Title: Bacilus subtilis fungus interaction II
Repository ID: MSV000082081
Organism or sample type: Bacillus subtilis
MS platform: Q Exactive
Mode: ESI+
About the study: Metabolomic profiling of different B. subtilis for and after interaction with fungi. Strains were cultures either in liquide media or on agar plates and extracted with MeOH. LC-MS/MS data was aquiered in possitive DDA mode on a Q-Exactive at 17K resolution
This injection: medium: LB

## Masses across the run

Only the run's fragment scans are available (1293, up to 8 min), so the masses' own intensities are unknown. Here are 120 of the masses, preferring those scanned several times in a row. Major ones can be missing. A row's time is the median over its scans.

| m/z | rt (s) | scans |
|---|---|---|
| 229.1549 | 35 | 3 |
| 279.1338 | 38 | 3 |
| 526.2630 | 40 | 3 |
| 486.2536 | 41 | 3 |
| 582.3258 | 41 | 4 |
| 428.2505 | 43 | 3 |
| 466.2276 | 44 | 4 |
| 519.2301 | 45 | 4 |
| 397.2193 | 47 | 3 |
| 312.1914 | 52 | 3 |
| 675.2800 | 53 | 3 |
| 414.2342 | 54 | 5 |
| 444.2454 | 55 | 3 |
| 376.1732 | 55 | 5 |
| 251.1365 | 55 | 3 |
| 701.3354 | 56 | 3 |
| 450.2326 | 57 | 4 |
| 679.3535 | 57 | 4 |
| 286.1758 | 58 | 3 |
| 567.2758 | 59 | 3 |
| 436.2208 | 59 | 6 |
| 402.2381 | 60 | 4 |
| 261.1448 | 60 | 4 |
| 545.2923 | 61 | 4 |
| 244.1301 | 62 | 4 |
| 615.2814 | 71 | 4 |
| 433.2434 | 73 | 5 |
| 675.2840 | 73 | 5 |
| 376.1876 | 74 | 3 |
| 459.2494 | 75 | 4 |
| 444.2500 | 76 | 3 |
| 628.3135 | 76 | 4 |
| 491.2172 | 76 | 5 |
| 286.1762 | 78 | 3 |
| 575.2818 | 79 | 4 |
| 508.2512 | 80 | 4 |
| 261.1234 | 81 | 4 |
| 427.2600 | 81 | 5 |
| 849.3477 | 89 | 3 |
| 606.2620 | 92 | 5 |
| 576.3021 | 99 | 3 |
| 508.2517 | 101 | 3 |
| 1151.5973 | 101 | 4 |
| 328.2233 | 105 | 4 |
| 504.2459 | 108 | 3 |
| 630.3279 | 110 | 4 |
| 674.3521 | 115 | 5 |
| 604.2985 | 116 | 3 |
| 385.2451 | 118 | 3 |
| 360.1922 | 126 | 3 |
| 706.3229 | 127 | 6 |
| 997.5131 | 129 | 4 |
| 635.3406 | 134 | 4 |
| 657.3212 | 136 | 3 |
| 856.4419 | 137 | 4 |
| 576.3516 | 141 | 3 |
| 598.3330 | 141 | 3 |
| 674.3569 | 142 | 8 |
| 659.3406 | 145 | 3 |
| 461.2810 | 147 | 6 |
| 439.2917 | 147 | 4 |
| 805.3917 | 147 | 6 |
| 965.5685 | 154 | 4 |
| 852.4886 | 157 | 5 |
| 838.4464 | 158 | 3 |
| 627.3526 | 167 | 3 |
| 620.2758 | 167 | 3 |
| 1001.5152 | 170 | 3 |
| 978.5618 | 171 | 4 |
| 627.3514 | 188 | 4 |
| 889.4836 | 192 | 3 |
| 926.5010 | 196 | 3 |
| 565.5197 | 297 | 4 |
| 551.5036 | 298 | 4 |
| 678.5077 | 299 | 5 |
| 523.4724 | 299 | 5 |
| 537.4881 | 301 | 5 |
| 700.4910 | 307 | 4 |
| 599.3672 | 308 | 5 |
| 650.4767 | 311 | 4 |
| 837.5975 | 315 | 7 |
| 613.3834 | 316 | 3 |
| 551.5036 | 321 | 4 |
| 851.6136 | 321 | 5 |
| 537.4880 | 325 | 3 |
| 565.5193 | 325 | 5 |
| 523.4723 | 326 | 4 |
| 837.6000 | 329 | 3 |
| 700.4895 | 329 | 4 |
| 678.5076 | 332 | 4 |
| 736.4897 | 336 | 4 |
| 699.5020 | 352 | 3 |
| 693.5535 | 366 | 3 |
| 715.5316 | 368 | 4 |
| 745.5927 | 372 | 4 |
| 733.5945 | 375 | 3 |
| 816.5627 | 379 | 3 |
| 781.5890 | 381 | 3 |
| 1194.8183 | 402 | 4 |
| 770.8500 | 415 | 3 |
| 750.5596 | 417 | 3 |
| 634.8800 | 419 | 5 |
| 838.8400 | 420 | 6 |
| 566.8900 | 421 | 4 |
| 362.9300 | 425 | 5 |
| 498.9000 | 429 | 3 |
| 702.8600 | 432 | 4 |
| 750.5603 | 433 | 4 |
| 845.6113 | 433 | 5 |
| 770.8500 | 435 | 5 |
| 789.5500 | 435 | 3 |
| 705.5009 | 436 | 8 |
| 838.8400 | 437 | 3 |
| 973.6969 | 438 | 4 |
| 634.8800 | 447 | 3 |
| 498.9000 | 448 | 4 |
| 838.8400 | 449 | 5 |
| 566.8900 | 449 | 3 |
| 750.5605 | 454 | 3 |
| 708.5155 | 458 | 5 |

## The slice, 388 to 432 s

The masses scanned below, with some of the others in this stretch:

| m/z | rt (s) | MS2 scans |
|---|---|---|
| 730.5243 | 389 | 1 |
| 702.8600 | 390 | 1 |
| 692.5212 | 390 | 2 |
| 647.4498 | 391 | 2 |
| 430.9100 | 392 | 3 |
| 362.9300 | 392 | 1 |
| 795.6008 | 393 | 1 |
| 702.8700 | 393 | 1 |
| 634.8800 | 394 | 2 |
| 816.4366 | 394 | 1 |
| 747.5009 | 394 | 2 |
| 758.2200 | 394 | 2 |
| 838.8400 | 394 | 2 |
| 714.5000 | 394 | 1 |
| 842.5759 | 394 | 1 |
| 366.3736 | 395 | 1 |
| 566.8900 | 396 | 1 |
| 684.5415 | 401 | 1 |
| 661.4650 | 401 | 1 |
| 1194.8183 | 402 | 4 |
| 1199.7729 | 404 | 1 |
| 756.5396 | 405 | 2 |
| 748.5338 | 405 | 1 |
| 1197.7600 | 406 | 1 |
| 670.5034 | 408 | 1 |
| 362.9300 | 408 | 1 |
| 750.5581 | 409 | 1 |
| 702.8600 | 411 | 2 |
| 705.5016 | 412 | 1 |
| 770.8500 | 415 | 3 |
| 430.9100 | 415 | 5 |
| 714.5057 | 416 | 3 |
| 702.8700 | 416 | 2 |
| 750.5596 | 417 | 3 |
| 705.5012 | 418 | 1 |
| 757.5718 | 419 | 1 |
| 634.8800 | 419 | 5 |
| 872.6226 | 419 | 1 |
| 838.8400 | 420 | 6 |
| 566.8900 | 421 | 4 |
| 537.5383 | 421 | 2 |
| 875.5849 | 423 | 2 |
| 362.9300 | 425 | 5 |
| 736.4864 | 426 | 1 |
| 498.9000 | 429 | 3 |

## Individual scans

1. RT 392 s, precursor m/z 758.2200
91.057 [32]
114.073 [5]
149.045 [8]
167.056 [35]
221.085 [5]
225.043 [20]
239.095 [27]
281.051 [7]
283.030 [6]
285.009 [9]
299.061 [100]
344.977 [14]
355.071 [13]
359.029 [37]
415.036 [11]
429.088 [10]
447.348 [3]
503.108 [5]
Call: Reads as siloxane background ion. (p = 0.95)

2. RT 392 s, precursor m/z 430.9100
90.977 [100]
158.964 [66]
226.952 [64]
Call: Reads as salt cluster ion. (p = 0.80)

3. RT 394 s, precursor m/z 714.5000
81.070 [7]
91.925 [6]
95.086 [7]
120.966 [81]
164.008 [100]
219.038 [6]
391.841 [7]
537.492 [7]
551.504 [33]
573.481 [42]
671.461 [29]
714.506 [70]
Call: Ion C37H74NNaO8P+, likely [M+Na]+ of C37H74NO8P; structure open. (p = 0.97). Class: Glycerophospholipids.
Peak formulas, by exact mass:
81.070 C6H9+
95.086 C7H11+
164.008 C2H8NNaO4P+
671.461 C35H69NaO8P+
714.506 C37H74NNaO8P+ precursor

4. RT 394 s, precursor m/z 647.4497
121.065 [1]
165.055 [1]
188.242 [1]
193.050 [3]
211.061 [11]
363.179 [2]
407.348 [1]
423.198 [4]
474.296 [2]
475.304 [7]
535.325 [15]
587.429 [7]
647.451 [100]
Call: Ion C36H64NaO8+, likely [M+Na]+ of C36H64O8; structure open. (p = 0.86). Class: Carboxylic acids and derivatives.
Peak formulas, by exact mass:
165.055 C9H9O3+
193.050 C10H9O4+
211.061 C10H11O5+
363.179 C18H28NaO6+
423.198 C20H32NaO8+
474.296 C26H43NaO6+•
475.304 C26H44NaO6+
535.325 C28H48NaO8+
587.429 C34H60NaO6+
647.451 C36H64NaO8+ precursor

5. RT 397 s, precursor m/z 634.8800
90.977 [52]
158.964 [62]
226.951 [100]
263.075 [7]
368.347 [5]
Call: Reads as salt cluster ion. (p = 0.80)

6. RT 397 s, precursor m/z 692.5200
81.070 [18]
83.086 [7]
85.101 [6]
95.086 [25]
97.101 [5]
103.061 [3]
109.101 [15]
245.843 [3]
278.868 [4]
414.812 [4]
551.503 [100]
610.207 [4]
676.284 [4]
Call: Level 3: PE 32:0 | C37H74NO8P | [M+H]+.
Peak formulas, by exact mass:
81.070 C6H9+
83.086 C6H11+
85.101 C6H13+
95.086 C7H11+
97.101 C7H13+
109.101 C8H13+
551.503 C35H67O4+

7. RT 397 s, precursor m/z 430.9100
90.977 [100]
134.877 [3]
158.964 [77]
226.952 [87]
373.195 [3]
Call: Reads as salt cluster ion. (p = 0.80)

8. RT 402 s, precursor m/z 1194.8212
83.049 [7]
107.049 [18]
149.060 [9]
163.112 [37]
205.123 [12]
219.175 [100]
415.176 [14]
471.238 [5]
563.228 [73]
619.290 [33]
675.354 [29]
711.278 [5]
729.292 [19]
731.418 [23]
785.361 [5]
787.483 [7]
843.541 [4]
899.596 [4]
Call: [M+NH4]+ of C73H108O12, probably Antioxidant 1010, CC(C)(C)c1cc(CCC(=O)OCC(COC(=O)CCc2cc(C(C)(C)C)c(O)c(C(C)(C)C)c2)(COC(=O)CCc2cc(C(C)(C)C)c(O)c(C(C)(C)C)c2)COC(=O)CCc2cc(C(C)(C)C)c(O)c(C(C)(C)C)c2)cc(C(C)(C)C)c1O. (p = 0.85).
Structure candidates for C73H108O12 [M+NH4]+, most likely first:
Antioxidant 1010, CC(C)(C)c1cc(CCC(=O)OCC(COC(=O)CCc2cc(C(C)(C)C)c(O)c(C(C)(C)C)c2)(COC(=O)CCc2cc(C(C)(C)C)c(O)c(C(C)(C)C)c2)COC(=O)CCc2cc(C(C)(C)C)c(O)c(C(C)(C)C)c2)cc(C(C)(C)C)c1O, p=85%
something else, p=15%
Peak formulas, by exact mass:
83.049 C5H7O+
107.049 C7H7O+ hydroxybenzyl
149.060 C9H9O2+
163.112 C11H15O+
205.123 C13H17O2+
219.175 C15H23O+
415.176 C23H27O7+
471.238 C27H35O7+
675.354 C40H51O9+
729.292 C41H45O12+
731.418 C44H59O9+

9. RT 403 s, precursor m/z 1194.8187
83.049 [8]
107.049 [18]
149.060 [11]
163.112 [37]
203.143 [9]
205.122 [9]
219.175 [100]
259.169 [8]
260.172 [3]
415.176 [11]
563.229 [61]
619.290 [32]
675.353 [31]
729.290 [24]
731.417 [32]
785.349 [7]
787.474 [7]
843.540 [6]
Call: [M+NH4]+ of C73H108O12, probably Antioxidant 1010, CC(C)(C)c1cc(CCC(=O)OCC(COC(=O)CCc2cc(C(C)(C)C)c(O)c(C(C)(C)C)c2)(COC(=O)CCc2cc(C(C)(C)C)c(O)c(C(C)(C)C)c2)COC(=O)CCc2cc(C(C)(C)C)c(O)c(C(C)(C)C)c2)cc(C(C)(C)C)c1O. (p = 0.85).
Structure candidates for C73H108O12 [M+NH4]+, most likely first:
Antioxidant 1010, CC(C)(C)c1cc(CCC(=O)OCC(COC(=O)CCc2cc(C(C)(C)C)c(O)c(C(C)(C)C)c2)(COC(=O)CCc2cc(C(C)(C)C)c(O)c(C(C)(C)C)c2)COC(=O)CCc2cc(C(C)(C)C)c(O)c(C(C)(C)C)c2)cc(C(C)(C)C)c1O, p=85%
something else, p=15%
Peak formulas, by exact mass:
83.049 C5H7O+
107.049 C7H7O+ hydroxybenzyl
149.060 C9H9O2+
163.112 C11H15O+
203.143 C14H19O+
205.122 C13H17O2+
219.175 C15H23O+
259.169 C17H23O2+
415.176 C23H27O7+
675.353 C40H51O9+
729.290 C41H45O12+
731.417 C44H59O9+
843.540 C52H75O9+

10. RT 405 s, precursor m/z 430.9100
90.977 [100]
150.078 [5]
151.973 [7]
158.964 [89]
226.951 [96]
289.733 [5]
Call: Reads as salt cluster ion. (p = 0.80)

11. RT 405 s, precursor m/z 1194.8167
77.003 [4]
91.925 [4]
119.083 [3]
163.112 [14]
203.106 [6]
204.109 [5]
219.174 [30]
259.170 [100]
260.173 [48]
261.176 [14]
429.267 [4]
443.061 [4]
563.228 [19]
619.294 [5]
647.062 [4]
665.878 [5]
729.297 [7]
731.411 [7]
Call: [M+NH4]+ of C73H108O12, probably Antioxidant 1010, CC(C)(C)c1cc(CCC(=O)OCC(COC(=O)CCc2cc(C(C)(C)C)c(O)c(C(C)(C)C)c2)(COC(=O)CCc2cc(C(C)(C)C)c(O)c(C(C)(C)C)c2)COC(=O)CCc2cc(C(C)(C)C)c(O)c(C(C)(C)C)c2)cc(C(C)(C)C)c1O. This ion alone may not settle the call. (p = 0.89).
Peak formulas, by exact mass:
163.112 C11H15O+
203.106 C13H15O2+
219.174 C15H23O+
259.170 C17H23O2+
443.061 C21H15O11+

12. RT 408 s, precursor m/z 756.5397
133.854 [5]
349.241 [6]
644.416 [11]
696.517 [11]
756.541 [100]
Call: Tentative composition C43H75NNaO8+. (p = 0.58).
Structure candidates for C43H75NO8 [M+Na]+, most likely first:
CC(CC(C)C1CCC2(C)C1CCC1(C)C2C=CC2C3(C)CCC(C)C(C)(C)C3CCC21C)C(O)C(O)C(O)COC1C(N)C(O)C(O)C1(O)CO, p=28%
something else, p=72%
Peak formulas, by exact mass:
349.241 C24H31NO+•
644.416 C35H59NNaO8+
696.517 C41H71NNaO6+
756.541 C43H75NNaO8+ precursor

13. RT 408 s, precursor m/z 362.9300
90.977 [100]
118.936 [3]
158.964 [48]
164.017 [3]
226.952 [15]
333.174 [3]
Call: Reads as salt cluster ion. (p = 0.97)

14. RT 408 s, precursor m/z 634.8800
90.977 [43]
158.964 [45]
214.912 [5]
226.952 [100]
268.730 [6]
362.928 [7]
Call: Reads as salt cluster ion. (p = 0.80)

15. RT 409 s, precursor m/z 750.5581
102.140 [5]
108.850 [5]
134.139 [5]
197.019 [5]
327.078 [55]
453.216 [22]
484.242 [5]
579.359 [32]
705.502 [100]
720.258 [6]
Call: Precursor loses C2H7N to 705.502. Candidate ion formulas, none certain: C49H72N3O3+ 0.12. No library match.

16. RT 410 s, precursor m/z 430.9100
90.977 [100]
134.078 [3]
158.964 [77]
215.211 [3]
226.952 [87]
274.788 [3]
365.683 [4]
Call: Reads as salt cluster ion. (p = 0.80)

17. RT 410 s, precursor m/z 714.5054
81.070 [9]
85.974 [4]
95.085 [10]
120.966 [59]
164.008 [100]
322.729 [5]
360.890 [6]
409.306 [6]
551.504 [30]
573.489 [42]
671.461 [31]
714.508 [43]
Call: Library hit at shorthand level: PE 32:0 | C37H74NO8P | [M+Na]+. (phosphatidylethanolamine).
Peak formulas, by exact mass:
164.008 C2H8NNaO4P+
671.461 C35H69NaO8P+
714.508 C37H74NNaO8P+ precursor

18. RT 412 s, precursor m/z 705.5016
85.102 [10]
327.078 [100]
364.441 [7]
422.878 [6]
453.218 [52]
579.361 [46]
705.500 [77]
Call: Tentative composition C45H70O4P+. (p = 0.67). Class: Organic phosphoric acids and derivatives.
Structure candidates for C45H69O4P [M+H]+, most likely first:
tris(2-nonylphenyl) phosphate, CCCCCCCCCc1ccccc1OP(=O)(Oc1ccccc1CCCCCCCCC)Oc1ccccc1CCCCCCCCC, p=9%
tris[2-(7-methyloctyl)phenyl] phosphate, CC(C)CCCCCCc1ccccc1OP(=O)(Oc1ccccc1CCCCCCC(C)C)Oc1ccccc1CCCCCCC(C)C, p=7%
tris(4-nonylphenyl) phosphate, CCCCCCCCCc1ccc(OP(=O)(Oc2ccc(CCCCCCCCC)cc2)Oc2ccc(CCCCCCCCC)cc2)cc1, p=7%
CCCCCCC(C)(C)c1ccc(OP(=O)(Oc2ccc(C(C)(C)CCCCCC)cc2)Oc2ccc(C(C)(C)CCCCCC)cc2)cc1 (in silico), p=4%
something else, p=73%
Peak formulas, by exact mass:
85.102 C6H13+
327.078 C18H16O4P+
453.218 C27H34O4P+
579.361 C36H52O4P+
705.500 C45H70O4P+ precursor

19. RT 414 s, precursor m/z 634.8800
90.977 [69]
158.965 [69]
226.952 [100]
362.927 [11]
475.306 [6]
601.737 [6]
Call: Reads as salt cluster ion. (p = 0.80)

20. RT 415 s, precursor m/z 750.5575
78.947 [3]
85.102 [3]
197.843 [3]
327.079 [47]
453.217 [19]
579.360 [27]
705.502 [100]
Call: Precursor loses C2H7N to 705.502. Candidate ion formulas, none certain: C49H72N3O3+ 0.09. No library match.

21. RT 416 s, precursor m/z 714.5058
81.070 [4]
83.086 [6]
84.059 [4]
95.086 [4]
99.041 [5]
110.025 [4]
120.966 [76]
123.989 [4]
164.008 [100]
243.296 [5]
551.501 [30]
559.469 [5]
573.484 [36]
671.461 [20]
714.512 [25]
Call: Ion C37H74NNaO8P+, likely [M+Na]+ of C37H74NO8P; structure open. (p = 0.97). Class: Glycerophospholipids.
Peak formulas, by exact mass:
81.070 C6H9+
83.086 C6H11+
95.086 C7H11+
99.041 C3H8NaO2+
164.008 C2H8NNaO4P+
551.501 C33H68NaO4+
559.469 C34H64NaO4+
573.484 C35H66NaO4+
671.461 C35H69NaO8P+
714.512 C37H74NNaO8P+ precursor

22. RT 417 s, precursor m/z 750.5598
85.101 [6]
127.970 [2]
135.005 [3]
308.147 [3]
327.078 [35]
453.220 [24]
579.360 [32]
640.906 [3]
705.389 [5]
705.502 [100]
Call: Precursor loses C2H7N to 705.502. Low-mass fragments fit 85.101 C6H13+. No formula scored well. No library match.

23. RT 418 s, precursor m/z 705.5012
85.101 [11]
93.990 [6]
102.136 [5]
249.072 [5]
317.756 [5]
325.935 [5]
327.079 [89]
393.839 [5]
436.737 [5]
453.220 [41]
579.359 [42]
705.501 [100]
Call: Tentative composition C45H70O4P+. (p = 0.67).
Structure candidates for C45H69O4P [M+H]+, most likely first:
tris(2-nonylphenyl) phosphate, CCCCCCCCCc1ccccc1OP(=O)(Oc1ccccc1CCCCCCCCC)Oc1ccccc1CCCCCCCCC, p=9%
tris[2-(7-methyloctyl)phenyl] phosphate, CC(C)CCCCCCc1ccccc1OP(=O)(Oc1ccccc1CCCCCCC(C)C)Oc1ccccc1CCCCCCC(C)C, p=7%
tris(4-nonylphenyl) phosphate, CCCCCCCCCc1ccc(OP(=O)(Oc2ccc(CCCCCCCCC)cc2)Oc2ccc(CCCCCCCCC)cc2)cc1, p=7%
CCCCCCC(C)(C)c1ccc(OP(=O)(Oc2ccc(C(C)(C)CCCCCC)cc2)Oc2ccc(C(C)(C)CCCCCC)cc2)cc1 (in silico), p=4%
something else, p=73%
Peak formulas, by exact mass:
85.101 C6H13+
327.079 C18H16O4P+
453.220 C27H34O4P+
579.359 C36H52O4P+
705.501 C45H70O4P+ precursor

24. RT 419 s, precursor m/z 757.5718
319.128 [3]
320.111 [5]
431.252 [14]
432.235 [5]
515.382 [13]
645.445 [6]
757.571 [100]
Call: Candidate ion formulas, none certain: C38H82N2O10P+ 0.08. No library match.

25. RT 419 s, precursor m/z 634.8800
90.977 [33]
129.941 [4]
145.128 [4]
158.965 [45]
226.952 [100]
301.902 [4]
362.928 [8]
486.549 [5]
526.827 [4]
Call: Reads as salt cluster ion. (p = 0.80)

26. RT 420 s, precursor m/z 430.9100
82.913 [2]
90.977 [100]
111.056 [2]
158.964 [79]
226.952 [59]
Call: Reads as salt cluster ion. (p = 0.80)

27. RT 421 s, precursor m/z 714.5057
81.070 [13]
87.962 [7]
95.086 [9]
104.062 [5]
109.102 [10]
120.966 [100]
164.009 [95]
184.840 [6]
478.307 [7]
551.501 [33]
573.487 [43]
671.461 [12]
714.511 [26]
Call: Ion formula C37H74NNaO8P+; adduct and structure open. (p = 0.98). Class: Glycerophospholipids.
Peak formulas, by exact mass:
81.070 C6H9+
95.086 C7H11+
109.102 C8H13+
164.009 C2H8NNaO4P+
551.501 C33H68NaO4+
573.487 C35H66NaO4+
671.461 C35H69NaO8P+
714.511 C37H74NNaO8P+ precursor

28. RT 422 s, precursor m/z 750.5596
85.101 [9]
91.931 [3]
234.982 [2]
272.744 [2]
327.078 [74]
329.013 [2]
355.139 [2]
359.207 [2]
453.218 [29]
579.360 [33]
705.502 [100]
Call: Precursor loses C2H7N to 705.502. Low-mass fragments fit 85.101 C6H13+. Candidate ion formulas, none certain: C40H82NO7P2+ 0.12. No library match.

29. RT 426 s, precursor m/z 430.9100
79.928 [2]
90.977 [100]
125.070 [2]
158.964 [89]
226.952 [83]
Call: Reads as salt cluster ion. (p = 0.80)

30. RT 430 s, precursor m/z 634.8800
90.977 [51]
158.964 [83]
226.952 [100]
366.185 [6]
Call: Reads as salt cluster ion. (p = 0.80)

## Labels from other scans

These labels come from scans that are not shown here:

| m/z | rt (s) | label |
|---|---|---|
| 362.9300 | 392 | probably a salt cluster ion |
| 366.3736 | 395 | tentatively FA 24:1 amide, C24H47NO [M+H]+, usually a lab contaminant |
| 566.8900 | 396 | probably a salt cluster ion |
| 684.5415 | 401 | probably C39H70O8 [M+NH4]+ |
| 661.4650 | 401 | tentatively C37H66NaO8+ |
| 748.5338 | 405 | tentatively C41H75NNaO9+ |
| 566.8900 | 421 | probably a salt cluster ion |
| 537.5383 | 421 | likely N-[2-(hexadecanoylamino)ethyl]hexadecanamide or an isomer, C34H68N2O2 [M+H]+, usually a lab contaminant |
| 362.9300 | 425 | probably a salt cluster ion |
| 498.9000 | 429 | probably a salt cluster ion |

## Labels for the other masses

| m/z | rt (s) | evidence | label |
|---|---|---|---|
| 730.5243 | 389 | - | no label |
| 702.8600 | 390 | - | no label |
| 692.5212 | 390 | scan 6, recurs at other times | PE 32:0, C37H74NO8P [M+H]+ (perhaps background, or a peak's tail) |
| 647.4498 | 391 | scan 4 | probably C36H64O8 [M+Na]+ |
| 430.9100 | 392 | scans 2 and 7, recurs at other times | probably a salt cluster ion (perhaps background, or a peak's tail) |
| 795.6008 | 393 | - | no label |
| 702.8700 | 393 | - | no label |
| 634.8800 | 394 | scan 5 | probably a salt cluster ion |
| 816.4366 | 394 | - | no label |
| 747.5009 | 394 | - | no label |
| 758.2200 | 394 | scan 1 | probably a siloxane background ion |
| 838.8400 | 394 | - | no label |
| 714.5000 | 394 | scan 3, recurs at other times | probably C37H74NO8P [M+Na]+ (perhaps background, or a peak's tail) |
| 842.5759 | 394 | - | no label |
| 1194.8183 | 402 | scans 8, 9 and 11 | likely Antioxidant 1010, C73H108O12 [M+NH4]+, usually a lab contaminant |
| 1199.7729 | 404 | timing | probably [M+Na]+ of the molecule that gives 1194.8183 (likely Antioxidant 1010), usually a lab contaminant |
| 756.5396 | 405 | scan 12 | tentatively C43H75NNaO8+ |
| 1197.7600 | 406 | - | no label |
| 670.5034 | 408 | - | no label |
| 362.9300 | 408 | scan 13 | probably a salt cluster ion |
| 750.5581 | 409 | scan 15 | no label |
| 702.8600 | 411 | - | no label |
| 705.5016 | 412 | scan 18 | tentatively C45H70O4P+ |
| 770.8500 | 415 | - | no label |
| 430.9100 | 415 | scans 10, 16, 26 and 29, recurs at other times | probably a salt cluster ion (perhaps background, or a peak's tail) |
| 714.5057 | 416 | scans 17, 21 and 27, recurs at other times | putatively PE 32:0, C37H74NO8P [M+Na]+ (perhaps background, or a peak's tail) |
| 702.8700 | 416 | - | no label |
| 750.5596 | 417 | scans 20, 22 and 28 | no label |
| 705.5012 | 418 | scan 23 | tentatively C45H70O4P+ |
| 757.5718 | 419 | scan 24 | no label |
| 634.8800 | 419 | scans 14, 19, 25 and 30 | probably a salt cluster ion |
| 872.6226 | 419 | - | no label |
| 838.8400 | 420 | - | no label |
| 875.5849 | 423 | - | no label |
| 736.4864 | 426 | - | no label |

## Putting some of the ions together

- At 402 s, 2 masses probably come from one molecule, likely Antioxidant 1010 (C73H108O12), usually a lab contaminant: 1194.8183 [M+NH4]+ and 1199.7729 [M+Na]+.